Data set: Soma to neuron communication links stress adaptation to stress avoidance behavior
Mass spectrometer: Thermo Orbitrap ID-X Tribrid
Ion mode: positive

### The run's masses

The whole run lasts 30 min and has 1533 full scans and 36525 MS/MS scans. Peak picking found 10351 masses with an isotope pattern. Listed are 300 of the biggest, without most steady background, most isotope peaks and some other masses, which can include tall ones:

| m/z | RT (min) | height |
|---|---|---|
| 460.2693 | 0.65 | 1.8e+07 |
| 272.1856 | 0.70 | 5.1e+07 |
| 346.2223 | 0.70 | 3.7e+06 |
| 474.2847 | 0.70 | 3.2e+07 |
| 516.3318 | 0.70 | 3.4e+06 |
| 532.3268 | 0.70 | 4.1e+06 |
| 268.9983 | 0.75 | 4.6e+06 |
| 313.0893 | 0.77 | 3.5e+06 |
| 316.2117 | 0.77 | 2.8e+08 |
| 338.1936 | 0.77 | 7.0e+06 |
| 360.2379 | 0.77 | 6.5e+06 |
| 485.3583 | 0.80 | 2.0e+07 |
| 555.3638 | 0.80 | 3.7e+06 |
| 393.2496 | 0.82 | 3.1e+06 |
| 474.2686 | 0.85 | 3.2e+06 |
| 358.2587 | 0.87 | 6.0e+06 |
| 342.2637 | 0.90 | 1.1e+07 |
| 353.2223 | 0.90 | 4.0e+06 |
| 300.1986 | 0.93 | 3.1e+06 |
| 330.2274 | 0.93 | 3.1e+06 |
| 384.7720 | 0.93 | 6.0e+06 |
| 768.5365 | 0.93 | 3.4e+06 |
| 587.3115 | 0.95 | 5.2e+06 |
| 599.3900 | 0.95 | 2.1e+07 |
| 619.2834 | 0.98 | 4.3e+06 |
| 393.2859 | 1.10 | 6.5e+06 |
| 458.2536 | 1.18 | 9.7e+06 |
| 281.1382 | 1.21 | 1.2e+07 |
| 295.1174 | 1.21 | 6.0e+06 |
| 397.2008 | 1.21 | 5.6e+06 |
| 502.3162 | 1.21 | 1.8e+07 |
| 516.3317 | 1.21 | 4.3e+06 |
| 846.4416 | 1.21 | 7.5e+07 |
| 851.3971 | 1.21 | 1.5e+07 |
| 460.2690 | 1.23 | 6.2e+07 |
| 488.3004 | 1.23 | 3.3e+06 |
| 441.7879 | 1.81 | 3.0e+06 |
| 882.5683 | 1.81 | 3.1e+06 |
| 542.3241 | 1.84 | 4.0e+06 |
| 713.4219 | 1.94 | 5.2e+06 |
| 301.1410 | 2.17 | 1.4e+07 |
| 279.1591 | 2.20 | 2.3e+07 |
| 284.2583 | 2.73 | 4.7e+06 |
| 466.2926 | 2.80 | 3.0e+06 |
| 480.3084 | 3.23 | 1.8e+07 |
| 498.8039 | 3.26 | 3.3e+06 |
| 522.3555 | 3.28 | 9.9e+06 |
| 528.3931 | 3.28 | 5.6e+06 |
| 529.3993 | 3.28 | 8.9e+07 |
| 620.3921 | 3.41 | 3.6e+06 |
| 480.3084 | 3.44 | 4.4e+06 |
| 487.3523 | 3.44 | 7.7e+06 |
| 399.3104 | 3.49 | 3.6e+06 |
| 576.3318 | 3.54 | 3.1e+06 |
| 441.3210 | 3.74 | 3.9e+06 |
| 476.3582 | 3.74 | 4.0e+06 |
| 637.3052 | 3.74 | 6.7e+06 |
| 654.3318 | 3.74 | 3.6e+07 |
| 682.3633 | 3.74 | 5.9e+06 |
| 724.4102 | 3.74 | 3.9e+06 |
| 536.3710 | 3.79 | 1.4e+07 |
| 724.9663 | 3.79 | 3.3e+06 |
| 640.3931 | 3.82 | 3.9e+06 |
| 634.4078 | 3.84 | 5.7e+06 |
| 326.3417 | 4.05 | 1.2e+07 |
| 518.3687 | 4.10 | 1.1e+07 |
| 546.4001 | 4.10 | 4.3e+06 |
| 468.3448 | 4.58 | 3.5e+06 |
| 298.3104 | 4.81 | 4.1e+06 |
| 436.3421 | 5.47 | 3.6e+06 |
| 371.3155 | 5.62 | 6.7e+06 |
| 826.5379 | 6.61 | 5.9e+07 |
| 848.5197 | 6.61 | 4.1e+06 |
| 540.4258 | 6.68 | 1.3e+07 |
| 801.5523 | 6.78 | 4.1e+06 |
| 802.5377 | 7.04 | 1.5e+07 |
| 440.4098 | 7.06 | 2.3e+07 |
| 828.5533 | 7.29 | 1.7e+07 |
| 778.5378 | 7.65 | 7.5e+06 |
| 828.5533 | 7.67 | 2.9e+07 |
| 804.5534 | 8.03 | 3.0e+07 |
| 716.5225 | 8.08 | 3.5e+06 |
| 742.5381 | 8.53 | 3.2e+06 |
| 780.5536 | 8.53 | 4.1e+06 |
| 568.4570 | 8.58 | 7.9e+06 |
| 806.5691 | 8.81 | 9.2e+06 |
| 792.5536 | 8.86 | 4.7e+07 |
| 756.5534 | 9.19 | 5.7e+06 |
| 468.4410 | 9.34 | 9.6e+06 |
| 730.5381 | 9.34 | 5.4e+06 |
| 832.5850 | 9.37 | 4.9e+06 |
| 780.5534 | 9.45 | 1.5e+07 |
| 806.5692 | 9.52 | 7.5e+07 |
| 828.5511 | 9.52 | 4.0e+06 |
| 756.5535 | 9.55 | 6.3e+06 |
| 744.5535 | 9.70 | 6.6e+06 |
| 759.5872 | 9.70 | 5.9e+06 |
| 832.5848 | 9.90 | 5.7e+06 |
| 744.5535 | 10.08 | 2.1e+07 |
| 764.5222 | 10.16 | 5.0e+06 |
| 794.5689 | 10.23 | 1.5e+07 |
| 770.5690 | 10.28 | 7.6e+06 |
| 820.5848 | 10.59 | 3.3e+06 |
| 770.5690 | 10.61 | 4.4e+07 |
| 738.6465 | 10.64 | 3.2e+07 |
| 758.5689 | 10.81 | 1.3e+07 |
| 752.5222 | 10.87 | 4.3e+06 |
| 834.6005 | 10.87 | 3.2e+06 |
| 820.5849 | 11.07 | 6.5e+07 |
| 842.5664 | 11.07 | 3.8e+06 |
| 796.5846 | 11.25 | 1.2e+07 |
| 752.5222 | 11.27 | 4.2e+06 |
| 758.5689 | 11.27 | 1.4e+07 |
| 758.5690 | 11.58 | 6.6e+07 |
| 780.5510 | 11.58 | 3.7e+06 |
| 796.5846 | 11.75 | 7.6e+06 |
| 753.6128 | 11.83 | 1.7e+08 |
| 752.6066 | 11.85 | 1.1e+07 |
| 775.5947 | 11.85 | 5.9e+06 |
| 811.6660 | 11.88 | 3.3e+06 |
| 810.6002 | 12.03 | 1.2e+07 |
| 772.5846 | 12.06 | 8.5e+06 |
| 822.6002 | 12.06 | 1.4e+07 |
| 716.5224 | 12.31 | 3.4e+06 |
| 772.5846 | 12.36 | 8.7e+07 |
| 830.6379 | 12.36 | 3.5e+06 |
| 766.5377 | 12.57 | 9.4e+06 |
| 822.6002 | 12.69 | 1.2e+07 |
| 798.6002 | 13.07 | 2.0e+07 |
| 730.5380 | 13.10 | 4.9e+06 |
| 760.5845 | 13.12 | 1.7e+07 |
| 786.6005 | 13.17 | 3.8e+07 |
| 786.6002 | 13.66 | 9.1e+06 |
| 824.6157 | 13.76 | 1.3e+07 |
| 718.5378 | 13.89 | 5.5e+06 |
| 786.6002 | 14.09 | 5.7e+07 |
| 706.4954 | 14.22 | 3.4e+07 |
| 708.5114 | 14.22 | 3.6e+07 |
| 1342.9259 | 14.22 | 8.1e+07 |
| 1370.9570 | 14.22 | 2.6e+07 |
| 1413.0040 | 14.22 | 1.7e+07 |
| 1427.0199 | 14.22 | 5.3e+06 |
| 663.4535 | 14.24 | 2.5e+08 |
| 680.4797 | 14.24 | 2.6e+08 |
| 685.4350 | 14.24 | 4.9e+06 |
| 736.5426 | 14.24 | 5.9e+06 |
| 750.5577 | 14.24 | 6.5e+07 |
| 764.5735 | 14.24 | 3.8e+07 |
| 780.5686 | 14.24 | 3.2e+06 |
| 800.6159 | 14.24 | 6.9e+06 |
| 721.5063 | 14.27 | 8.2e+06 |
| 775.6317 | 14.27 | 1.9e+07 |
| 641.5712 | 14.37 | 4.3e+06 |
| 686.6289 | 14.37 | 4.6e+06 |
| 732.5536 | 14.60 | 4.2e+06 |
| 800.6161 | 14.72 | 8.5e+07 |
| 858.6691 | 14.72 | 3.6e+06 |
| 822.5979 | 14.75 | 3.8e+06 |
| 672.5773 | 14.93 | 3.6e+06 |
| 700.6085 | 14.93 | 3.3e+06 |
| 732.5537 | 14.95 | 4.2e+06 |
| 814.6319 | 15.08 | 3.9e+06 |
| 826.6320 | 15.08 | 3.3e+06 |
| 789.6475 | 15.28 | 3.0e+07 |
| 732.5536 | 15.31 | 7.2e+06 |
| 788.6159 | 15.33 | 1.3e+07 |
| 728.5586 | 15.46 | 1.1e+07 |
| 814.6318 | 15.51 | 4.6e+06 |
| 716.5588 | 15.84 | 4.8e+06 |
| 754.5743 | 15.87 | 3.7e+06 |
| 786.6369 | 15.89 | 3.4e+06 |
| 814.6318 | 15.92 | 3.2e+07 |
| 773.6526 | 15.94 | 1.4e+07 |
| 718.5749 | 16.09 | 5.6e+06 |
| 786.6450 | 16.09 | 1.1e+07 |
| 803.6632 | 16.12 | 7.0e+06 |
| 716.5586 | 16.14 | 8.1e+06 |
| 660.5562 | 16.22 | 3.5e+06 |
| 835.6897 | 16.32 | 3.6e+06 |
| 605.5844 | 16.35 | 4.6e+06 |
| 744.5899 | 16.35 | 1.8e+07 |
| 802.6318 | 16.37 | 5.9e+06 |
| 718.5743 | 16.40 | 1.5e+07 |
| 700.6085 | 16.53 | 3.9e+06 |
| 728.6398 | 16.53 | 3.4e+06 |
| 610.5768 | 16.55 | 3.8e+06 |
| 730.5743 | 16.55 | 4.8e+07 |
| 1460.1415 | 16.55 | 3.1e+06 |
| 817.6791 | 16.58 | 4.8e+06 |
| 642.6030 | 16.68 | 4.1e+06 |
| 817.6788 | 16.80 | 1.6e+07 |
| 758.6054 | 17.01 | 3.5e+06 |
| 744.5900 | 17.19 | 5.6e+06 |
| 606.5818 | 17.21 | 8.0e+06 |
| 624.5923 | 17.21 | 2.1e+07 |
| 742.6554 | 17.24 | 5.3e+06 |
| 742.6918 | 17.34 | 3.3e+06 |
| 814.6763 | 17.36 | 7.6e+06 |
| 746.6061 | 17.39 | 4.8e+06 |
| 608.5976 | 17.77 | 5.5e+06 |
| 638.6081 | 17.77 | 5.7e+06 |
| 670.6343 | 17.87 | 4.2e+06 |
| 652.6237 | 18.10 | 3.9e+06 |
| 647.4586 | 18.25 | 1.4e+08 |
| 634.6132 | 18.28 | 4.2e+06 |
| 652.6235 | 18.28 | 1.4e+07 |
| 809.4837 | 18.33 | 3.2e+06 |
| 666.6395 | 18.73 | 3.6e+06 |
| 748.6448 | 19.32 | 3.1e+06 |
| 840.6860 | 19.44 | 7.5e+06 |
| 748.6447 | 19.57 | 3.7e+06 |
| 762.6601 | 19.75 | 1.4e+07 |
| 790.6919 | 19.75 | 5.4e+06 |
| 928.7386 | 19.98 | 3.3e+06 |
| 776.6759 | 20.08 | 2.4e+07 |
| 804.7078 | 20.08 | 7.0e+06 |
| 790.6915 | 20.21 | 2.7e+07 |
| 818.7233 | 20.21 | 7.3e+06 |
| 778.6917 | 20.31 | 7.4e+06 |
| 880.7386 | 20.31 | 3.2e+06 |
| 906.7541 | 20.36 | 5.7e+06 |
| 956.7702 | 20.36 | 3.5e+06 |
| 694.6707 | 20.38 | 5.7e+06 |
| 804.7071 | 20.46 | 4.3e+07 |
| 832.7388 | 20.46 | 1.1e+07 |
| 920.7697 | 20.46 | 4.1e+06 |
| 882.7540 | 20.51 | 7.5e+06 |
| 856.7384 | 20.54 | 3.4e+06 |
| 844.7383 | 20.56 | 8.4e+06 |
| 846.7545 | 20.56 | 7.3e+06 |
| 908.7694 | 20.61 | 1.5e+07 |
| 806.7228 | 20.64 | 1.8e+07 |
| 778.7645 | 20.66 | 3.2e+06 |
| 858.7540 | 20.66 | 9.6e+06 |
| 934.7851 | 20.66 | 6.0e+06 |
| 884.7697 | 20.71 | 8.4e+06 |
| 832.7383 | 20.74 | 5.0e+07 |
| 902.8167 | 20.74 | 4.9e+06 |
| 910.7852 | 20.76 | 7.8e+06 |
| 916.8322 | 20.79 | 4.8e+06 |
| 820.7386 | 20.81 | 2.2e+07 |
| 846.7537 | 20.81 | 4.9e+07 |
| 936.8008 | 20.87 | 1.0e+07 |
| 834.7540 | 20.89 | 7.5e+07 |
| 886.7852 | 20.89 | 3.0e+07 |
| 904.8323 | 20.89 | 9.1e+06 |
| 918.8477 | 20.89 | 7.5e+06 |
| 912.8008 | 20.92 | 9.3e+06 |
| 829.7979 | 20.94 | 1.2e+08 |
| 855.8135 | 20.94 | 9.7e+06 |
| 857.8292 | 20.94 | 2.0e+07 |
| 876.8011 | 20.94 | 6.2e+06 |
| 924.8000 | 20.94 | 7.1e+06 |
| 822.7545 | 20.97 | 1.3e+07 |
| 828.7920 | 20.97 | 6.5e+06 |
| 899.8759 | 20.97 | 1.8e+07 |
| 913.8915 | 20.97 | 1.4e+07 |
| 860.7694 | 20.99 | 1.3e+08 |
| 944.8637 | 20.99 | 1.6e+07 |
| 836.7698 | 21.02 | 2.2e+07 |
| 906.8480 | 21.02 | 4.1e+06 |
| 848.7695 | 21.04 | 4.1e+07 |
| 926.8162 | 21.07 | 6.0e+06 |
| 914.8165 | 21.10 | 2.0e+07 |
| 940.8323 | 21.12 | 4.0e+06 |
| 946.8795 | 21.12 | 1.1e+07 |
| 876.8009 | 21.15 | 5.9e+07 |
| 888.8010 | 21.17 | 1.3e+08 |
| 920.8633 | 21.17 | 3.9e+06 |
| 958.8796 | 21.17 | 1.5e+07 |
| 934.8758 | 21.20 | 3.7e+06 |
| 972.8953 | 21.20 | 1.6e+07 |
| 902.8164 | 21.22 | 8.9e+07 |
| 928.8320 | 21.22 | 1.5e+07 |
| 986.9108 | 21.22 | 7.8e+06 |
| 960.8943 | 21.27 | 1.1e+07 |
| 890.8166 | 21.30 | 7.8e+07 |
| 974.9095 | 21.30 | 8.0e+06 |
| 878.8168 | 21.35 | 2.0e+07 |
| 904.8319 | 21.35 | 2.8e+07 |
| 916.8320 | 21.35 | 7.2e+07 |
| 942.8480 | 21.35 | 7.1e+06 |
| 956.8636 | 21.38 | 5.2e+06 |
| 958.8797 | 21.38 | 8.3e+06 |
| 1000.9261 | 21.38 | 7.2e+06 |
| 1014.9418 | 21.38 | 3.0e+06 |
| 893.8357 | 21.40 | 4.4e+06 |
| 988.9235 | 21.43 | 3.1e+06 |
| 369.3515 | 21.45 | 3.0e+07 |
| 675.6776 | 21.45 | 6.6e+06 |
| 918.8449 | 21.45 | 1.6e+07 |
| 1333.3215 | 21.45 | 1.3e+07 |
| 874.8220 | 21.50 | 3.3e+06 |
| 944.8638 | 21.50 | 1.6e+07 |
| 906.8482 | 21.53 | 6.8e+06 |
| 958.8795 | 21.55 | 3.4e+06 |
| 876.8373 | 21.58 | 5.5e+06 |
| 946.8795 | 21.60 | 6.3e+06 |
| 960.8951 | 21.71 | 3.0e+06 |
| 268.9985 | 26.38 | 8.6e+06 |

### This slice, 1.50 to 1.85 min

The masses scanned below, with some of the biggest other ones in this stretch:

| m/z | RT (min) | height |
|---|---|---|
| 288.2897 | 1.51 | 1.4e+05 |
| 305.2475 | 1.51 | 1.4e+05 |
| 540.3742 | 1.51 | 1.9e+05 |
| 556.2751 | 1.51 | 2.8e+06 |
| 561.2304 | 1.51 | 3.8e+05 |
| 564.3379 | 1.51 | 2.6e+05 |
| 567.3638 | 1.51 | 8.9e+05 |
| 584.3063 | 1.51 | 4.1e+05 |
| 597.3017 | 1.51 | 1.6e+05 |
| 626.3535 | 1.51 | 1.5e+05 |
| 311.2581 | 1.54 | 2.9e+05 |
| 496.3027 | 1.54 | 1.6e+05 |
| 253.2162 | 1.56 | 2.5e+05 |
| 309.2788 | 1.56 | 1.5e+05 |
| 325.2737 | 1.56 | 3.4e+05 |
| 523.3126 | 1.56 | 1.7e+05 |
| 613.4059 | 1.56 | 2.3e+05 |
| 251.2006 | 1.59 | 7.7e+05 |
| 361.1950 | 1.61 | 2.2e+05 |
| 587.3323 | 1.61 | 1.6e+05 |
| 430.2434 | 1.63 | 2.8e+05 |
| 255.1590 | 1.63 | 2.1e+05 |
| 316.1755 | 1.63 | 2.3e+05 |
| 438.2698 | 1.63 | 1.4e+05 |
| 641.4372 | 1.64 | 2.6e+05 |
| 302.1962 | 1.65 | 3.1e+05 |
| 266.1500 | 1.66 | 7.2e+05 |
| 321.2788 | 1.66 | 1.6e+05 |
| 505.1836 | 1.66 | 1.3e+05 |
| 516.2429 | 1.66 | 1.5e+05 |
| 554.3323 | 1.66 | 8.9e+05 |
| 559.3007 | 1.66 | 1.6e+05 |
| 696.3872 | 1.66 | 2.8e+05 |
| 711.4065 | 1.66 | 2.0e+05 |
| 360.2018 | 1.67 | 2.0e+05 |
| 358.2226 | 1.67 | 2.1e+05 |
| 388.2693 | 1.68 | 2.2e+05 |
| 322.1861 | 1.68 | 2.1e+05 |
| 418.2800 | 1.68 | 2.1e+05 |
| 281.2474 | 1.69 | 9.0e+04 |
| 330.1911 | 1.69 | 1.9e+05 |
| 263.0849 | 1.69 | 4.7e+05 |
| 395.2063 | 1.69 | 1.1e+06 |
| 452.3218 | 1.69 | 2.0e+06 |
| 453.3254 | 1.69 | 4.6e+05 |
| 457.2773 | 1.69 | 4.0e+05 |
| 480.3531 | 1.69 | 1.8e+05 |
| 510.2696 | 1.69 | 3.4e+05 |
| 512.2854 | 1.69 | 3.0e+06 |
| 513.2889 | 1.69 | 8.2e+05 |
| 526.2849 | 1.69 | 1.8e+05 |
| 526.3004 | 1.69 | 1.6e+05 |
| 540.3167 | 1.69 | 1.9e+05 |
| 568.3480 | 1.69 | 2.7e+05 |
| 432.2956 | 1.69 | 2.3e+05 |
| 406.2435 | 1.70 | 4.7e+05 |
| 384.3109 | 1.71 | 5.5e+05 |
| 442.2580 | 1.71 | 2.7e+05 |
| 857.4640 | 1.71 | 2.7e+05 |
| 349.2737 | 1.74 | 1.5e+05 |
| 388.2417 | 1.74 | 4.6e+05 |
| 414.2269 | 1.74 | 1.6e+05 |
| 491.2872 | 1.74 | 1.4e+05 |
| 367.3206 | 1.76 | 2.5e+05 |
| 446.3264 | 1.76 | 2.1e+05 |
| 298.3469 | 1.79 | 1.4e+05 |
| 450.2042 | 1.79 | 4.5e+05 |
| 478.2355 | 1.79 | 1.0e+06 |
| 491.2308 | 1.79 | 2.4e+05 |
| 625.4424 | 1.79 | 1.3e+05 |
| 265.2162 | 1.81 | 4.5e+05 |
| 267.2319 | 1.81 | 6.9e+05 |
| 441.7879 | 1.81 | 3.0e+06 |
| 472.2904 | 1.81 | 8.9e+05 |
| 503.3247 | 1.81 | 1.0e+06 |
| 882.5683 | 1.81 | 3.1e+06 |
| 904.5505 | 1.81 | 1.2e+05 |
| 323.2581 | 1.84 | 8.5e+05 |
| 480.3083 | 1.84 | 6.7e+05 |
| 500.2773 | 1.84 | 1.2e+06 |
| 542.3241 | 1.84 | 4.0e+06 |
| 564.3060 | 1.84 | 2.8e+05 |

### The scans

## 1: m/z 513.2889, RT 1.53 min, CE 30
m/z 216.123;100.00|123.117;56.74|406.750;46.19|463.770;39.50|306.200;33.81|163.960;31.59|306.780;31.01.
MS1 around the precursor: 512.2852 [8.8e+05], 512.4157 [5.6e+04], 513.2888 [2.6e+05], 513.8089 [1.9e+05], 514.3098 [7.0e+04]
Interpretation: Ion formula probably C26H42NO9+. The selected precursor is its M+1 isotope peak. The spectrum may be mixed.

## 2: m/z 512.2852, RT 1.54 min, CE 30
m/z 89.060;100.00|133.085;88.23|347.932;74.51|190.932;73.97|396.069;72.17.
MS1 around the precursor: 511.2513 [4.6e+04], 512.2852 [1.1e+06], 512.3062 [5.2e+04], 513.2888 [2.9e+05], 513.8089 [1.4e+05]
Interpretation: Ion formula probably C26H42NO9+. A better scan would help confirm this. Much of the strong signal is not assigned to this ion.

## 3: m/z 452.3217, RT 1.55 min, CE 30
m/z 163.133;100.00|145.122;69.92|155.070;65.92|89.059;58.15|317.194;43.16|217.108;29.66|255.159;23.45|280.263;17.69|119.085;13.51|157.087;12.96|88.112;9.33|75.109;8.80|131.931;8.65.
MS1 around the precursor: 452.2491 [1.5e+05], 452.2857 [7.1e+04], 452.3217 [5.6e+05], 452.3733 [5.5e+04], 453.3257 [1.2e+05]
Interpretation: [M+NH4]+ of C22H42O8; best candidate, uncertain: Bis[2-(2-butoxyethoxy)ethyl] hexandioate, CCCCOCCOCCOC(=O)CCCCC(=O)OCCOCCOCCCC.
Candidates for C22H42O8 [M+NH4]+, with the chance of each:
- Bis[2-(2-butoxyethoxy)ethyl] hexandioate, CCCCOCCOCCOC(=O)CCCCC(=O)OCCOCCOCCCC, p=0.67
- bis[2-(2-butoxyethoxy)ethyl] 2-propylpropanedioate, CCCCOCCOCCOC(=O)C(CCC)C(=O)OCCOCCOCCCC, p=0.03
- something else, p=0.30
Peak formulas, by exact mass:
- m/z 89.059 C4H9O2+
- m/z 119.085 C9H11+
- m/z 145.122 C8H17O2+
- m/z 155.070 C8H11O3+
- m/z 157.087 C8H13O3+
- m/z 163.133 C8H19O3+
- m/z 217.108 C10H17O5+

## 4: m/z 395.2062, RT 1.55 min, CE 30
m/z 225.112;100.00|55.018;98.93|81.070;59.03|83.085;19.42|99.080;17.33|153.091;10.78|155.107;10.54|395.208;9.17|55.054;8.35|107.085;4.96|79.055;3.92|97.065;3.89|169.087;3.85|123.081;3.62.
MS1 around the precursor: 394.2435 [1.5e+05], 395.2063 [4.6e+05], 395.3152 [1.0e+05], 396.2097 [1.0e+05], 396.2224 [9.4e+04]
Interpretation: Ion formula probably C21H31O7+.
Peak formulas, by exact mass:
- m/z 55.018 C3H3O+
- m/z 55.054 C4H7+
- m/z 81.070 C6H9+
- m/z 83.085 C6H11+
- m/z 99.080 C6H11O+
- m/z 107.085 C8H11+
- m/z 153.091 C9H13O2+
- m/z 155.107 C9H15O2+
- m/z 225.112 C12H17O4+
- m/z 395.208 precursor

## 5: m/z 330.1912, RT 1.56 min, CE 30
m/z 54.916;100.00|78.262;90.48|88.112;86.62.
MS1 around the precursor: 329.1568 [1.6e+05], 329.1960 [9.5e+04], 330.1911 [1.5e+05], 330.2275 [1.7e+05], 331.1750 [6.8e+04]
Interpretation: Ion formula probably C16H28NO6+. A better scan would help confirm this. Much of the strong signal is not assigned to this ion. The spectrum may be mixed.

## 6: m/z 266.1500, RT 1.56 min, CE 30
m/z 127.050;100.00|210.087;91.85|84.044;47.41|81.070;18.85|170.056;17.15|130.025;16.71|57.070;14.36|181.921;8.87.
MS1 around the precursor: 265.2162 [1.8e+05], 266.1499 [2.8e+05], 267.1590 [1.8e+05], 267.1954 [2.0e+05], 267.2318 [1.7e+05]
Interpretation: C13H20N3O3+; most likely C13H19N3O3 as [M+H]+. No structure assigned.
Candidates for C13H19N3O3 [M+H]+, with the chance of each:
- C=CCn1c(=O)n(CC=C)c(=O)n(C(C)(C)C)c1=O (in silico), p=0.10
- 1-butyl-3,5-bis(prop-2-enyl)-1,3,5-triazinane-2,4,6-trione, C=CCn1c(=O)n(CC=C)c(=O)n(CCCC)c1=O, p=0.04
- something else, p=0.86
Peak formulas, by exact mass:
- m/z 57.070 C4H9+
- m/z 81.070 C6H9+
- m/z 84.044 C4H6NO+
- m/z 127.050 C5H7N2O2+
- m/z 130.025 C3H4N3O3+
- m/z 170.056 C6H8N3O3+
- m/z 210.087 C9H12N3O3+

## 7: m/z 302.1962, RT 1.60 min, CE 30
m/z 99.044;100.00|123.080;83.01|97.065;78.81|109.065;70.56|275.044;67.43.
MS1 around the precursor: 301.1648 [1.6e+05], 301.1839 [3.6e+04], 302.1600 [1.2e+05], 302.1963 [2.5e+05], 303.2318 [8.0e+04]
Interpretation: Ion formula C15H28NO5+; adduct and structure open.
Peak formulas, by exact mass:
- m/z 97.065 C6H9O+
- m/z 99.044 C5H7O2+
- m/z 109.065 C7H9O+
- m/z 123.080 C8H11O+

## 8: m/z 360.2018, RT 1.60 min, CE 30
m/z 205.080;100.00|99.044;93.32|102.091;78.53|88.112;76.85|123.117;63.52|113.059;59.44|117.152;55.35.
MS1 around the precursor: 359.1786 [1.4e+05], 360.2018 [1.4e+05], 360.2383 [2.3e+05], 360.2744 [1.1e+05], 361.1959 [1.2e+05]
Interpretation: Ion formula probably C17H30NO7+. A better scan would help confirm this. The spectrum may be mixed.
Peak formulas, by exact mass:
- m/z 88.112 C5H14N+
- m/z 99.044 C5H7O2+
- m/z 102.091 C5H12NO+
- m/z 113.059 C6H9O2+
- m/z 123.117 C9H15+

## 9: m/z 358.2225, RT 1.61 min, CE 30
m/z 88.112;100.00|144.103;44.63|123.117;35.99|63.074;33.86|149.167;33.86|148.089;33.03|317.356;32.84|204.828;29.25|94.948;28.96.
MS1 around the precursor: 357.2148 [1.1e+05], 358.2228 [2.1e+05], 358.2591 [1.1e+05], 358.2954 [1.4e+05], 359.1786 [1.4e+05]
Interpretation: Ion formula probably C18H32NO6+. A better scan would help confirm this. The spectrum may be mixed.

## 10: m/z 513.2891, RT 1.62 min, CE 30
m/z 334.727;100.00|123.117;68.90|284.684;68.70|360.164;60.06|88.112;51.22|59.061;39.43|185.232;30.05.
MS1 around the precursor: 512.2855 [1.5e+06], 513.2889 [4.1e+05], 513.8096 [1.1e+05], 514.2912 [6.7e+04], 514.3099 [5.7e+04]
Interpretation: Ion formula probably C26H42NO9+. The selected precursor is its M+1 isotope peak.

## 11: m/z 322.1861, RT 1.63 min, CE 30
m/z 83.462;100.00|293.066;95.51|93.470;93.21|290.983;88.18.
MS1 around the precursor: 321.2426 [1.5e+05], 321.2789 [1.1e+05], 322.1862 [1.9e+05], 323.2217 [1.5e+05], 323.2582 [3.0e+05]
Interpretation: Ion formula probably C14H28NO7+. This ion alone may not settle the call. Much of the strong signal is not assigned to this ion. The spectrum may be mixed.

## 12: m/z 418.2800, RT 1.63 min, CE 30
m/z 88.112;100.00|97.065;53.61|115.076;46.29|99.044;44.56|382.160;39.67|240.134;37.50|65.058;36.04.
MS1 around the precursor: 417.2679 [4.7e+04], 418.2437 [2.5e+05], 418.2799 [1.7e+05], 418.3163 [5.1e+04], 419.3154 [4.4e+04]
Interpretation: Ion formula C21H40NO7+; adduct and structure open. A better scan would help confirm this. The spectrum may be mixed.
Peak formulas, by exact mass:
- m/z 88.112 C5H14N+
- m/z 97.065 C6H9O+
- m/z 99.044 C5H7O2+
- m/z 115.076 C6H11O2+

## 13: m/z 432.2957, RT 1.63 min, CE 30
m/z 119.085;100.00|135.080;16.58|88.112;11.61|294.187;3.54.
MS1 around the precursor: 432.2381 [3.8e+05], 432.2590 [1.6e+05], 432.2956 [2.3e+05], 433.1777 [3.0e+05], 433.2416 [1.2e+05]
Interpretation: Formula candidates: C22H42NO7+, score 0.85. If C22H42NO7+: fragments: 135.080 C9H11O+, 119.085 C9H11+. The spectrum may be mixed.

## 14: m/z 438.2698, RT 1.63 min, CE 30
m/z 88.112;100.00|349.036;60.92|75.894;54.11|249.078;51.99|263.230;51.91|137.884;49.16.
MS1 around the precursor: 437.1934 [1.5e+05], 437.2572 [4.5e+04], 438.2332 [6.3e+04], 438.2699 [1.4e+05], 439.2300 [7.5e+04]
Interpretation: Ion formula probably C20H40NO9+. This ion alone may not settle the call. The spectrum may be mixed.

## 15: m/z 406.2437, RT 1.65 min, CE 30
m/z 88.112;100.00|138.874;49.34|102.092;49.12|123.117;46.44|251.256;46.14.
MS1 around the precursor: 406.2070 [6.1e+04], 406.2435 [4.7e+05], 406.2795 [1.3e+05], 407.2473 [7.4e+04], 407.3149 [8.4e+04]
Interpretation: Ion formula probably C19H36NO8+. A better scan would help confirm this.
Peak formulas, by exact mass:
- m/z 88.112 C5H14N+
- m/z 102.092 C5H12NO+
- m/z 123.117 C9H15+

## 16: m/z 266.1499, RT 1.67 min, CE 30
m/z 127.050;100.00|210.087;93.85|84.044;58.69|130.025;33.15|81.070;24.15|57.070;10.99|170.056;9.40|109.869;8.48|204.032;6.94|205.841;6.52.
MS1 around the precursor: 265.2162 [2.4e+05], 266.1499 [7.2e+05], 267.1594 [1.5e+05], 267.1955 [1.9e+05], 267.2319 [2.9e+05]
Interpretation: C13H20N3O3+; most likely C13H19N3O3 as [M+H]+. No structure assigned.
Candidates for C13H19N3O3 [M+H]+, with the chance of each:
- C=CCn1c(=O)n(CC=C)c(=O)n(C(C)(C)C)c1=O (in silico), p=0.10
- 1-butyl-3,5-bis(prop-2-enyl)-1,3,5-triazinane-2,4,6-trione, C=CCn1c(=O)n(CC=C)c(=O)n(CCCC)c1=O, p=0.04
- something else, p=0.86
Peak formulas, by exact mass:
- m/z 57.070 C4H9+
- m/z 81.070 C6H9+
- m/z 84.044 C4H6NO+
- m/z 127.050 C5H7N2O2+
- m/z 130.025 C3H4N3O3+
- m/z 170.056 C6H8N3O3+
- m/z 210.087 C9H12N3O3+

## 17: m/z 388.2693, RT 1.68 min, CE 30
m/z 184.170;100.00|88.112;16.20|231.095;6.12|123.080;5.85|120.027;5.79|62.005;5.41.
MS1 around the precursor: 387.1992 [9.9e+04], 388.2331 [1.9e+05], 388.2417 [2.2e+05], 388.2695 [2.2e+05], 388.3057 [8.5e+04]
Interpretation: Ion formula probably C20H38NO6+. A better scan would help confirm this. The spectrum may be mixed.
Peak formulas, by exact mass:
- m/z 88.112 C5H14N+
- m/z 123.080 C8H11O+
- m/z 184.170 C11H22NO+

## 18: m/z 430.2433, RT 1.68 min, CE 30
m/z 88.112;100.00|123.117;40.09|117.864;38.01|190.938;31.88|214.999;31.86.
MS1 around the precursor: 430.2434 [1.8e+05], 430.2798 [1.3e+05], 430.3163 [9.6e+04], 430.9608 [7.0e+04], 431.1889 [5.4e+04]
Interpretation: Ion formula probably C21H36NO8+. Likely class: Carboxylic acids and derivatives. A better scan would help confirm this. The spectrum may be mixed.
Peak formulas, by exact mass:
- m/z 123.117 C9H15+

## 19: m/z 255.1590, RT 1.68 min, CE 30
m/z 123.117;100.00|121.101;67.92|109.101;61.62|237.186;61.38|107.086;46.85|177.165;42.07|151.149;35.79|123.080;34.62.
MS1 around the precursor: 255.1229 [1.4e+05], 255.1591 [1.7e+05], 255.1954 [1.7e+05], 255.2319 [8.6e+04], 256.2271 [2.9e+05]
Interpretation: Ion formula probably C14H23O4+. The spectrum may be mixed.
Peak formulas, by exact mass:
- m/z 107.086 C8H11+
- m/z 109.101 C8H13+
- m/z 121.101 C9H13+
- m/z 123.080 C8H11O+
- m/z 123.117 C9H15+

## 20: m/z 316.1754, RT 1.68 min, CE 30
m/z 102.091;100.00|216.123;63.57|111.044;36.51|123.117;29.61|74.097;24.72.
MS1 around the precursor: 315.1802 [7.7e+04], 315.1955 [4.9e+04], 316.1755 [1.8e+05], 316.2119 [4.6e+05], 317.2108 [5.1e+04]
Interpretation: Ion formula probably C15H26NO6+. The spectrum may be mixed.
Peak formulas, by exact mass:
- m/z 74.097 C4H12N+
- m/z 102.091 C5H12NO+
- m/z 111.044 C6H7O2+
- m/z 123.117 C9H15+
- m/z 216.123 C10H18NO4+

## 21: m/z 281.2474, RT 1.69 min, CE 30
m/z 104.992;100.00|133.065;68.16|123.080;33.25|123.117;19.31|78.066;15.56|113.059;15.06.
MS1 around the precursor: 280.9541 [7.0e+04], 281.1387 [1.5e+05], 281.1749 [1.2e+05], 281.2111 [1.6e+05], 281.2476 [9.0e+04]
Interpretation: Ion formula probably C18H33O2+. A better scan would help confirm this. The spectrum may be mixed.

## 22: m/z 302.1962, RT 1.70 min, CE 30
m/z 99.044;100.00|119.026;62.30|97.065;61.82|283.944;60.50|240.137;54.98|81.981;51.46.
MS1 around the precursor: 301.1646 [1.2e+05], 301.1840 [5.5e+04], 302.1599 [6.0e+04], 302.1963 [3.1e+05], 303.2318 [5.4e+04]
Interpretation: Ion formula probably C15H28NO5+. A better scan would help confirm this.

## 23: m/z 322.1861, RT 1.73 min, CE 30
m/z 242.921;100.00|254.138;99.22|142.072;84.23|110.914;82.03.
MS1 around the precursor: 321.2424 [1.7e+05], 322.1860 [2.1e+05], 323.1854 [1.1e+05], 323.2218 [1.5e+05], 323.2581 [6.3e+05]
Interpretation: Ion formula probably C14H28NO7+. This ion alone may not settle the call.

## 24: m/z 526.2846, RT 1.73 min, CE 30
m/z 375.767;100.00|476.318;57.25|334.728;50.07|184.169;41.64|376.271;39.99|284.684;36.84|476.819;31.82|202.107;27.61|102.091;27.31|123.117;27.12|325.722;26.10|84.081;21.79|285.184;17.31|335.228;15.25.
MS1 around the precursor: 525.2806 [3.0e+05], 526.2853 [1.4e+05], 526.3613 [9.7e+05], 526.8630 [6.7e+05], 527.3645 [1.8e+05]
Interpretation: Small ions: 123.117 C9H15+, 102.091 C5H12NO+, 84.081 C5H10N+. Commonly read as 84.081 (lysine or pipecolate immonium), though other structures fit. The spectrum may be mixed.

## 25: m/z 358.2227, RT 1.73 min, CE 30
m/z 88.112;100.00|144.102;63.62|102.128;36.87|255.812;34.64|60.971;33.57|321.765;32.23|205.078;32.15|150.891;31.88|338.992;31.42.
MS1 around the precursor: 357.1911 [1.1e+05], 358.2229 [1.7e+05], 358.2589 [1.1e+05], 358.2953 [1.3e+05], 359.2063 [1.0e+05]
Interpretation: Ion formula probably C18H32NO6+. A better scan would help confirm this. The spectrum may be mixed.
Peak formulas, by exact mass:
- m/z 88.112 C5H14N+
- m/z 102.128 C6H16N+
- m/z 144.102 C7H14NO2+

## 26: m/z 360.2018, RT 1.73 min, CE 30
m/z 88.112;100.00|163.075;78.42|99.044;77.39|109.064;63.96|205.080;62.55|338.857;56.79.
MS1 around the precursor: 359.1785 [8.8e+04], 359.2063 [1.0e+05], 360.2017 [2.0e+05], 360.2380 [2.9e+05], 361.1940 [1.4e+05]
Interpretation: Ion formula probably C17H30NO7+. A better scan would help confirm this. The spectrum may be mixed.
Peak formulas, by exact mass:
- m/z 88.112 C5H14N+
- m/z 99.044 C5H7O2+
- m/z 109.064 C7H9O+
- m/z 163.075 C10H11O2+

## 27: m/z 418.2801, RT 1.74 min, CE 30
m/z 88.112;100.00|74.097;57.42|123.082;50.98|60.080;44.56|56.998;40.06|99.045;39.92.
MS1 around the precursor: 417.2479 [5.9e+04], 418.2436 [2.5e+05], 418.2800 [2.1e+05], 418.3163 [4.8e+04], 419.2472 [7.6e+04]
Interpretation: Ion formula C21H40NO7+; adduct and structure open. A better scan would help confirm this. The spectrum may be mixed.
Peak formulas, by exact mass:
- m/z 56.998 C2HO2+
- m/z 60.080 C3H10N+
- m/z 74.097 C4H12N+
- m/z 88.112 C5H14N+
- m/z 99.045 C5H7O2+

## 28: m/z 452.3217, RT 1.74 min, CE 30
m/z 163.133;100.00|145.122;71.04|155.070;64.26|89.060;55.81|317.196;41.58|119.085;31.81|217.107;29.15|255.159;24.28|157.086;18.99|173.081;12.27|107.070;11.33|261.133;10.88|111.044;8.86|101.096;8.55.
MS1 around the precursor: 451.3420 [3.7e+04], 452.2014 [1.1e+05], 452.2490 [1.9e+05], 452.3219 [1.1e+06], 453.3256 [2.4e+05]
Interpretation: [M+NH4]+ of C22H42O8; best candidate, uncertain: Bis[2-(2-butoxyethoxy)ethyl] hexandioate, CCCCOCCOCCOC(=O)CCCCC(=O)OCCOCCOCCCC.
Candidates for C22H42O8 [M+NH4]+, with the chance of each:
- Bis[2-(2-butoxyethoxy)ethyl] hexandioate, CCCCOCCOCCOC(=O)CCCCC(=O)OCCOCCOCCCC, p=0.69
- bis[2-(2-butoxyethoxy)ethyl] 2-propylpropanedioate, CCCCOCCOCCOC(=O)C(CCC)C(=O)OCCOCCOCCCC, p=0.03
- something else, p=0.28
Peak formulas, by exact mass:
- m/z 89.060 C4H9O2+
- m/z 101.096 C6H13O+
- m/z 107.070 C4H11O3+
- m/z 111.044 C6H7O2+
- m/z 119.085 C9H11+
- m/z 145.122 C8H17O2+
- m/z 155.070 C8H11O3+
- m/z 157.086 C8H13O3+
- m/z 163.133 C8H19O3+
- m/z 173.081 C8H13O4+
- m/z 217.107 C10H17O5+

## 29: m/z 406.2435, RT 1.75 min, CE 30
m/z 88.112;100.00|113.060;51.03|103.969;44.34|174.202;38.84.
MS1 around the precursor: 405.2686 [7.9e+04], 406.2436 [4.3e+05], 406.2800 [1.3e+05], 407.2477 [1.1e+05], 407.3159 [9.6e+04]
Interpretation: Ion formula probably C19H36NO8+. A better scan would help confirm this.
Peak formulas, by exact mass:
- m/z 88.112 C5H14N+
- m/z 113.060 C6H9O2+

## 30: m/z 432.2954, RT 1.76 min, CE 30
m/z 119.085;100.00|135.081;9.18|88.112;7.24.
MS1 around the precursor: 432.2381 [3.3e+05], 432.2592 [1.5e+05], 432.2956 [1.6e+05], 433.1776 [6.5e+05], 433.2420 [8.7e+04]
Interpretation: Formula candidates: C22H42NO7+, score 0.76. If C22H42NO7+: fragment formulas: 135.081 C9H11O+, 119.085 C9H11+. The spectrum may be mixed.

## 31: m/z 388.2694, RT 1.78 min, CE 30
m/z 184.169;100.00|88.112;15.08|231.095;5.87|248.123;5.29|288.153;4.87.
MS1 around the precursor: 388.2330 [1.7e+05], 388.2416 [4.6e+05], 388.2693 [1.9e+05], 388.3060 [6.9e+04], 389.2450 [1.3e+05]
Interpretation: Ion formula probably C20H38NO6+. A better scan would help confirm this. The spectrum may be mixed.
Peak formulas, by exact mass:
- m/z 88.112 C5H14N+
- m/z 184.169 C11H22NO+

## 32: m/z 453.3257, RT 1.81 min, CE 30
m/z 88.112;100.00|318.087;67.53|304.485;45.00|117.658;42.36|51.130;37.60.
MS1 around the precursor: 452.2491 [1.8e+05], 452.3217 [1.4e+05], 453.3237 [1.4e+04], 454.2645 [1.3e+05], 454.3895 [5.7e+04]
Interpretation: Ion formula C22H46NO8+; adduct and structure open. The selected precursor is its M+1 isotope peak. The spectrum may be mixed.

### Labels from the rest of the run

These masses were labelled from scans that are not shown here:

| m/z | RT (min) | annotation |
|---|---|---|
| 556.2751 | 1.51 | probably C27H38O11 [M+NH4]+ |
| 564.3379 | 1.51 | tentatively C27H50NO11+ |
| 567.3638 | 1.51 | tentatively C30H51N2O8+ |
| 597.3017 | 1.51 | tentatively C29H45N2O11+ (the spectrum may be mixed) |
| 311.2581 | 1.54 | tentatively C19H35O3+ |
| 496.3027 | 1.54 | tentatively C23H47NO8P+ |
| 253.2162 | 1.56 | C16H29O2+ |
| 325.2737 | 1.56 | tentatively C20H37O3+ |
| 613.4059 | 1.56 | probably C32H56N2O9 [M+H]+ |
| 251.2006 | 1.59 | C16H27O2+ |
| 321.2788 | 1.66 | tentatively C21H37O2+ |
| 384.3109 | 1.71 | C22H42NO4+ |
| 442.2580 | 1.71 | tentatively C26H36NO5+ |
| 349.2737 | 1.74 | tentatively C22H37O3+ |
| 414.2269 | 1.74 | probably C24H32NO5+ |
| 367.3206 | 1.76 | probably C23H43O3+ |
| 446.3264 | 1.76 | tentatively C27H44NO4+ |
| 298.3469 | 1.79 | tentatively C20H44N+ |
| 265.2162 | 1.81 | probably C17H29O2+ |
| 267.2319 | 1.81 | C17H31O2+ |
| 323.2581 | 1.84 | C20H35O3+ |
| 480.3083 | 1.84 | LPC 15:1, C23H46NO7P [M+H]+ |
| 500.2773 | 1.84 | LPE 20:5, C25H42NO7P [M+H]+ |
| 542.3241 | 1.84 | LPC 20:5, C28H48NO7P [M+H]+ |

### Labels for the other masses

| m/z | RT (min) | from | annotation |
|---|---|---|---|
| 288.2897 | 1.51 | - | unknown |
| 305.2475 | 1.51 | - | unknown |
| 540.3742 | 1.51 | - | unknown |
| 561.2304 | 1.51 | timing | probably [M+Na]+ of the molecule that gives 556.2751 (C27H38O11) |
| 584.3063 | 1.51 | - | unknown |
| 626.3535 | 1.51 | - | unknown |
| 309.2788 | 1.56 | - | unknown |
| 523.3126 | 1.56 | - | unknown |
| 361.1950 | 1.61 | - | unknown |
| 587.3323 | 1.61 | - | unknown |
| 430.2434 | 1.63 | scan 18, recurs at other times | tentatively C21H36NO8+ (the spectrum may be mixed) (perhaps background, or a peak's tail) |
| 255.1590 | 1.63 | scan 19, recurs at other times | tentatively C14H23O4+ (the spectrum may be mixed) (perhaps background, or a peak's tail) |
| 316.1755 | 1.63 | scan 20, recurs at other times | tentatively C15H26NO6+ (the spectrum may be mixed) (perhaps background, or a peak's tail) |
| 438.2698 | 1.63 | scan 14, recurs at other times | tentatively C20H40NO9+ (the spectrum may be mixed) (perhaps background, or a peak's tail) |
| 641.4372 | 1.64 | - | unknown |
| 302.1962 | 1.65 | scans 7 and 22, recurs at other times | C15H28NO5+ (perhaps background, or a peak's tail) |
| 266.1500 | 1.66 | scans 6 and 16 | probably C13H19N3O3 [M+H]+ |
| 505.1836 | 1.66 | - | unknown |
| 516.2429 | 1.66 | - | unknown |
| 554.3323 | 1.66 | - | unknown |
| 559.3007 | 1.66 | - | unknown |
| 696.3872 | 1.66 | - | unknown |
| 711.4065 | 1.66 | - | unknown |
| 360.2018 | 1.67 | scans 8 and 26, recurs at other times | tentatively C17H30NO7+ (the spectrum may be mixed) (perhaps background, or a peak's tail) |
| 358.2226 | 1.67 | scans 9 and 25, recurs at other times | tentatively C18H32NO6+ (the spectrum may be mixed) (perhaps background, or a peak's tail) |
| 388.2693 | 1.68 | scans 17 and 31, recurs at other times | tentatively C20H38NO6+ (the spectrum may be mixed) (perhaps background, or a peak's tail) |
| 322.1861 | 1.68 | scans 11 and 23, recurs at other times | tentatively C14H28NO7+ (the spectrum may be mixed) (perhaps background, or a peak's tail) |
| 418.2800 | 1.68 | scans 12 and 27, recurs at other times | probably C21H40NO7+ (the spectrum may be mixed) (perhaps background, or a peak's tail) |
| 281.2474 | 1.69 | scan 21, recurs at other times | tentatively C18H33O2+ (the spectrum may be mixed) (perhaps background, or a peak's tail) |
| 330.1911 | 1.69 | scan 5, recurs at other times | tentatively C16H28NO6+ (the spectrum may be mixed) (perhaps background, or a peak's tail) |
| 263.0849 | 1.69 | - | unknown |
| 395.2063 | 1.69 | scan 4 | tentatively C21H31O7+ |
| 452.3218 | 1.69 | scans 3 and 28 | tentatively Bis[2-(2-butoxyethoxy)ethyl] hexandioate, C22H42O8 [M+NH4]+, usually a lab contaminant |
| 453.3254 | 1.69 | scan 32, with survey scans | probably an isotope peak of 452.3218 |
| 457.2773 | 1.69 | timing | probably [M+Na]+ of the molecule that gives 452.3218 (tentatively Bis[2-(2-butoxyethoxy)ethyl] hexandioate), usually a lab contaminant |
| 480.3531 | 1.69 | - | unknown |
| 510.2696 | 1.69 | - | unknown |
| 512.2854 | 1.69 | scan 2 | tentatively C26H42NO9+ (the spectrum may be mixed) |
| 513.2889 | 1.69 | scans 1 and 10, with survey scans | probably an isotope peak of 512.2854 |
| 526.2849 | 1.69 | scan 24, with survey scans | probably an isotope peak of 525.2806 |
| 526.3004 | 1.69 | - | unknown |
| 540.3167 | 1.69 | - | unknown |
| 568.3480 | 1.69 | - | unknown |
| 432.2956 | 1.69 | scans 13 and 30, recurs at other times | unknown (perhaps background, or a peak's tail) |
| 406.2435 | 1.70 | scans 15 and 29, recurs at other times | tentatively C19H36NO8+ (perhaps background, or a peak's tail) |
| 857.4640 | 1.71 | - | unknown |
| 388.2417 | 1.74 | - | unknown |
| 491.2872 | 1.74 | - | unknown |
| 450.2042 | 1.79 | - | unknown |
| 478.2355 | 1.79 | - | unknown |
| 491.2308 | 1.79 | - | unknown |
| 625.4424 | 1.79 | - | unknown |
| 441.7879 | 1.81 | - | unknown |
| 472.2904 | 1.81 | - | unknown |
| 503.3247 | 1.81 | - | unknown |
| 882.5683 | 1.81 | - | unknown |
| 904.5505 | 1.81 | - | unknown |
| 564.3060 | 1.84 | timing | probably [M+Na]+ of the molecule that gives 542.3241 (LPC 20:5) |

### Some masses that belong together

- At 1.51 min, 2 masses probably come from one molecule, C27H38O11: 556.2751 [M+NH4]+ and 561.2304 [M+Na]+.
- At 1.69 min, 2 masses probably come from one molecule, tentatively Bis[2-(2-butoxyethoxy)ethyl] hexandioate (C22H42O8), usually a lab contaminant: 452.3218 [M+NH4]+ and 457.2773 [M+Na]+.
- At 1.84 min, 2 masses probably come from one molecule, LPC 20:5 (C28H48NO7P): 542.3241 [M+H]+ and 564.3060 [M+Na]+.